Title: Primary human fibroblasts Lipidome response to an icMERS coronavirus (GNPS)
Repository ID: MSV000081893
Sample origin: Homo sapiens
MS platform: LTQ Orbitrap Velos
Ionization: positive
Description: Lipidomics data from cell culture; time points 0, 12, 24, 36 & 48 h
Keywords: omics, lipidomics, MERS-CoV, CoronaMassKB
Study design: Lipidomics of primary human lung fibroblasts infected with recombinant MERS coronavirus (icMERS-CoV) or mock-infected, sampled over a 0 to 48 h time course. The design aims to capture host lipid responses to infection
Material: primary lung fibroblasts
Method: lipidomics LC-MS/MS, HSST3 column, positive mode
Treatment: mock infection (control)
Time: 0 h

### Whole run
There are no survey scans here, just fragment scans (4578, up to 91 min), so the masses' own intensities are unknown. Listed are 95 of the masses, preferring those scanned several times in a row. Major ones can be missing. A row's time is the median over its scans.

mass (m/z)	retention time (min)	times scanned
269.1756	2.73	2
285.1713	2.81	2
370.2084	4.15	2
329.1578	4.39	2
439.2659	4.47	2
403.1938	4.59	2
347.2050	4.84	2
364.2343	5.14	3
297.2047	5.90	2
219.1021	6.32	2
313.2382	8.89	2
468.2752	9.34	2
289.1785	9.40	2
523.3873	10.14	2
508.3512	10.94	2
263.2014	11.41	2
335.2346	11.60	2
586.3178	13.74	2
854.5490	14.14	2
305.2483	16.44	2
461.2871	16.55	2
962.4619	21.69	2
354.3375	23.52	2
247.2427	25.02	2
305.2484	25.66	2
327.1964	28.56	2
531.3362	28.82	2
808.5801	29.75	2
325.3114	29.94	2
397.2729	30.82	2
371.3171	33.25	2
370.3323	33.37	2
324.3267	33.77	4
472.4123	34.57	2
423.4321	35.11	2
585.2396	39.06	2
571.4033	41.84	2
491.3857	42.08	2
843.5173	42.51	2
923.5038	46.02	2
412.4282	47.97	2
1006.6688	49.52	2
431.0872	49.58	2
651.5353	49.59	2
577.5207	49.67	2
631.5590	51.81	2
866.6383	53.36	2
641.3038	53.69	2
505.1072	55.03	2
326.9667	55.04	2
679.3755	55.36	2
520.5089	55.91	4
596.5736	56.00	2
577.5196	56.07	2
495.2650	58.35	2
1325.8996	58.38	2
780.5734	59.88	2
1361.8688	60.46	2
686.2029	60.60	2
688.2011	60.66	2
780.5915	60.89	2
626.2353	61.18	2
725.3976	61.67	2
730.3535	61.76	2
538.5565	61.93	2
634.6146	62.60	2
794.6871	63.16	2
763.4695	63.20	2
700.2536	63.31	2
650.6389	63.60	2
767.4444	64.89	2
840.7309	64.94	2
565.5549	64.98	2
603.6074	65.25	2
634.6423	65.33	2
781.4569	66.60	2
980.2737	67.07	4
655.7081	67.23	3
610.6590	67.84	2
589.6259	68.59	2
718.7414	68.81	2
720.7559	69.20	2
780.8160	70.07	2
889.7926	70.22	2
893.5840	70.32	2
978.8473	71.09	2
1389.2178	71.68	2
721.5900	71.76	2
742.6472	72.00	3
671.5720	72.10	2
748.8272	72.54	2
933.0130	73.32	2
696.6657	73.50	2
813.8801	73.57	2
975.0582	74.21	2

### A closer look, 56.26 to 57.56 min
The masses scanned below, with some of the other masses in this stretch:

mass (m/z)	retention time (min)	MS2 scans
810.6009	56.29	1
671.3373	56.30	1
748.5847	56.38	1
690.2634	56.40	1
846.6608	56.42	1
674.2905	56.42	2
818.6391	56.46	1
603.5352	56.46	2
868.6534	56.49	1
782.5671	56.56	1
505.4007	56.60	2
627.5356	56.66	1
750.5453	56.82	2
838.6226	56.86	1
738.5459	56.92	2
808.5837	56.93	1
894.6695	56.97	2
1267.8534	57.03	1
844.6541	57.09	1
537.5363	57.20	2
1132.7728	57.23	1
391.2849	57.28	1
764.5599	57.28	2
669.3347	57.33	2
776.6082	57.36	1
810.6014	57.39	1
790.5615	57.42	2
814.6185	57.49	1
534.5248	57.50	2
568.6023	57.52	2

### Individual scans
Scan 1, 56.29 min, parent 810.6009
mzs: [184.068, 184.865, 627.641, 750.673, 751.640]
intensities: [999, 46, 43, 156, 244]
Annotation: The ion is C46H85NO8P+. Some main peaks are unassigned, so the spectrum may be mixed.

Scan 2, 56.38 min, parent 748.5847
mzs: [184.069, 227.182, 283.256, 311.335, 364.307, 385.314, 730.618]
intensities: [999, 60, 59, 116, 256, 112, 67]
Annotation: The ion is C41H83NO8P+. Some main peaks are unassigned, so the spectrum may be mixed.

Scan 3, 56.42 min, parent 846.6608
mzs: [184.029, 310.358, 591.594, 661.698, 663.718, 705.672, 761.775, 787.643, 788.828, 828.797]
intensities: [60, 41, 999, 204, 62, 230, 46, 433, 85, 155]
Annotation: Tentative composition C54H88NO6+. This scan alone may not settle the call.
Assigned peaks: m/z 787.643 C52H85NO4+•

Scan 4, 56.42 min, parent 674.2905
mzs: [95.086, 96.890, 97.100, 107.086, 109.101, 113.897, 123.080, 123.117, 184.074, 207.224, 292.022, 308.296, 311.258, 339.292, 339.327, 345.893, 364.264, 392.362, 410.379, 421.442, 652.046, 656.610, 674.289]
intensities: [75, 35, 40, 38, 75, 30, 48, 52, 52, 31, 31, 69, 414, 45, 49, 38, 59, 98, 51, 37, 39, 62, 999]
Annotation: Low-mass fragments fit 123.117 C9H15+, 109.101 C8H13+, 107.086 C8H11+, 95.086 C7H11+. No formula scored well. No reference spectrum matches.

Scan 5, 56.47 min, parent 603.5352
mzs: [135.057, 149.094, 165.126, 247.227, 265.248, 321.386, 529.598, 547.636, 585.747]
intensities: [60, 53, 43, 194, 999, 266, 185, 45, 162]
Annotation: Tentative composition C39H71O4+.

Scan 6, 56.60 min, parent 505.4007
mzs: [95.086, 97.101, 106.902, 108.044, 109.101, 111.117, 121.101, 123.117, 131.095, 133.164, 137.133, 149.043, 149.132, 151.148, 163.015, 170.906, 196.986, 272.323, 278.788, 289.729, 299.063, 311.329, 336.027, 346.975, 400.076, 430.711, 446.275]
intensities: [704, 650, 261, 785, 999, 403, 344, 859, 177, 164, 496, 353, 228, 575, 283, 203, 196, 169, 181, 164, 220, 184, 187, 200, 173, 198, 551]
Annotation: Low-mass fragments fit 151.148 C11H19+, 137.133 C10H17+, 123.117 C9H15+, 121.101 C9H13+, 111.117 C8H15+, 109.101 C8H13+, 97.101 C7H13+, 95.086 C7H11+. No formula scored well. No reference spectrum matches.

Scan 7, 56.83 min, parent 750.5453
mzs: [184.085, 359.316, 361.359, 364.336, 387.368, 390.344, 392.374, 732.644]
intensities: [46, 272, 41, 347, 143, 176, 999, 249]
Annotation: Tentative composition C43H77NO7P+. This scan alone may not settle the call. Some main peaks are unassigned, so the spectrum may be mixed.

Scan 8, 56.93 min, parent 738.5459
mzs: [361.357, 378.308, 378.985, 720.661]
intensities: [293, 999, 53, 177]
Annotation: The ion is C42H77NO7P+. This scan alone may not settle the call.

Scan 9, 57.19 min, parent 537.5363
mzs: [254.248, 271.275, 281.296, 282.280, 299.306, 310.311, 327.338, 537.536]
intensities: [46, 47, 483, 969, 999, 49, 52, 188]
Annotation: Tentatively N-[2-(hexadecanoylamino)ethyl]hexadecanamide, CCCCCCCCCCCCCCCC(=O)NCCNC(=O)CCCCCCCCCCCCCCC or a related isomer (C34H68N2O2, [M+H]+).
Assigned peaks: m/z 537.536 precursor | m/z 327.338 C20H43N2O+ | m/z 310.311 C20H40NO+ | m/z 299.306 C18H39N2O+ | m/z 282.280 C18H36NO+ | m/z 281.296 C18H37N2+ | m/z 271.275 C16H35N2O+ | m/z 254.248 C16H32NO+

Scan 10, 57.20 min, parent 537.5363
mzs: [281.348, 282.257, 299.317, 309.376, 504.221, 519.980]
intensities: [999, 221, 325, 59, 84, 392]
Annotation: The ion is C34H69N2O2+. This scan alone may not settle the call. Some main peaks are unassigned, so the spectrum may be mixed.

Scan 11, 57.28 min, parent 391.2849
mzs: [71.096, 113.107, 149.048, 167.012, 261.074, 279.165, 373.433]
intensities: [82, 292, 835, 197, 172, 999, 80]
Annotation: Likely formula C24H38O4 ([M+H]+, ion C24H39O4+). Some main peaks are unassigned, so the spectrum may be mixed.

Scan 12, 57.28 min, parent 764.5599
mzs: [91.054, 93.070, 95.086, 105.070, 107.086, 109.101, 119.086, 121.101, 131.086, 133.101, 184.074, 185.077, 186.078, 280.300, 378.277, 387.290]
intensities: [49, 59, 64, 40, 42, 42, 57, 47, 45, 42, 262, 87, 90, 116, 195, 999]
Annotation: The ion is C44H79NO7P+. Likely class: Glycerophospholipids.
Assigned peaks: m/z 387.290 C25H39O3+ | m/z 280.300 C19H38N+ | m/z 184.074 C5H15NO4P+ | m/z 133.101 C10H13+ | m/z 131.086 C10H11+ | m/z 121.101 C9H13+ | m/z 119.086 C9H11+ | m/z 109.101 C8H13+ | m/z 107.086 C8H11+ | m/z 105.070 C8H9+ | m/z 95.086 C7H11+ | m/z 93.070 C7H9+ | m/z 91.054 C7H7+

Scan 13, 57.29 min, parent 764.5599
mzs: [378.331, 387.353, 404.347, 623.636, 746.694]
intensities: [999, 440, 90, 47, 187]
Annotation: The ion is C44H79NO7P+. Likely class: Glycerophospholipids. This scan alone may not settle the call.
Assigned peaks: m/z 387.353 C26H45NO+•

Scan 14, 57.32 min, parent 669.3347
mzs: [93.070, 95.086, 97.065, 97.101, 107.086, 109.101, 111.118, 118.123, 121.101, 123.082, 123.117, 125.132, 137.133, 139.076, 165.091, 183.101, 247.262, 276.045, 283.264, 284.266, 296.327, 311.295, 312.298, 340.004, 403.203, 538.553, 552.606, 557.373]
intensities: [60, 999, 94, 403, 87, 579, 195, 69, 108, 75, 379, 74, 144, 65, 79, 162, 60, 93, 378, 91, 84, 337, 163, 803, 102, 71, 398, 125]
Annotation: Low-mass fragments fit 137.133 C10H17+, 125.132 C9H17+, 123.117 C9H15+, 123.082 C8H11O+, 121.101 C9H13+, 118.123 C6H16NO+, 111.118 C8H15+, 109.101 C8H13+, 107.086 C8H11+, 97.101 C7H13+, 95.086 C7H11+, 93.070 C7H9+. No formula scored well. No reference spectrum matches.

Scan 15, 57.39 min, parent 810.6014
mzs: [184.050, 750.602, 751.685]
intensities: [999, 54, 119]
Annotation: Tentative composition C46H85NO8P+.

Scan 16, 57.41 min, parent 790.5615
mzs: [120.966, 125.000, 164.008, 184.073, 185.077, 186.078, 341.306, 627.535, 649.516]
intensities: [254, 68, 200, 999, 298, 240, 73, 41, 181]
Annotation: Tentative composition C42H81NO10P+. This scan alone may not settle the call.
Assigned peaks: m/z 649.516 C36H74O7P+ | m/z 627.535 C41H71O4+ | m/z 341.306 C21H41O3+ | m/z 184.073 C5H15NO4P+ | m/z 125.000 C2H6O4P+

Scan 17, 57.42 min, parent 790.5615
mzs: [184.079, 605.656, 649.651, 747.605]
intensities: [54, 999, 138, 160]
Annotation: Tentative composition C42H81NO10P+. This scan alone may not settle the call. Some main peaks are unassigned, so the spectrum may be mixed.

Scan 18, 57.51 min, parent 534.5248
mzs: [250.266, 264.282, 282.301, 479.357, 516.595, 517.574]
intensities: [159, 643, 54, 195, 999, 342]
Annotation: The ion is C35H68NO2+. This scan alone may not settle the call. Some main peaks are unassigned, so the spectrum may be mixed.

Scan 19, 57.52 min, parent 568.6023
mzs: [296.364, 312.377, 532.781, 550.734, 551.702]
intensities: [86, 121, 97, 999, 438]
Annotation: The ion is C37H78NO2+. This scan alone may not settle the call.

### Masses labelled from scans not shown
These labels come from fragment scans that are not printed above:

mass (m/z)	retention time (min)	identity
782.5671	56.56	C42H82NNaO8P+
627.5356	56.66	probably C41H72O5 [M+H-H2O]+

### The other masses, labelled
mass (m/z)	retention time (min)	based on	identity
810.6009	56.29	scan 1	probably C46H85NO8P+ (the spectrum may be mixed)
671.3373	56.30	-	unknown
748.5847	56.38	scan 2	probably C41H83NO8P+ (the spectrum may be mixed)
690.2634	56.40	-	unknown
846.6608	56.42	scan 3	tentatively C54H88NO6+
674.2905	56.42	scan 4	unknown
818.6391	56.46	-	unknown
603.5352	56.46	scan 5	tentatively C39H71O4+
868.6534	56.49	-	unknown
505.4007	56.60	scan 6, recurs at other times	unknown (perhaps background, or a peak's tail)
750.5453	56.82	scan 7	tentatively C43H77NO7P+ (the spectrum may be mixed)
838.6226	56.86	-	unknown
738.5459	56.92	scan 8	probably C42H77NO7P+
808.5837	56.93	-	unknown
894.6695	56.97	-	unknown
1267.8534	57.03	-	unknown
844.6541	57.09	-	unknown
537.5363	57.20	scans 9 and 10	tentatively N-[2-(hexadecanoylamino)ethyl]hexadecanamide or an isomer, C34H68N2O2 [M+H]+, usually a lab contaminant
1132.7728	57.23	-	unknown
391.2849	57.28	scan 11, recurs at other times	probably C24H38O4 [M+H]+ (the spectrum may be mixed) (perhaps background, or a peak's tail)
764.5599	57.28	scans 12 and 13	C44H79NO7P+
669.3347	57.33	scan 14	unknown
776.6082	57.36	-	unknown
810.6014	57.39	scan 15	tentatively C46H85NO8P+
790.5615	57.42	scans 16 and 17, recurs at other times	tentatively C42H81NO10P+ (perhaps background, or a peak's tail)
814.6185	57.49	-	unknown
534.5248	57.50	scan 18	probably C35H68NO2+ (the spectrum may be mixed)
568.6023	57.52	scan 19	probably C37H78NO2+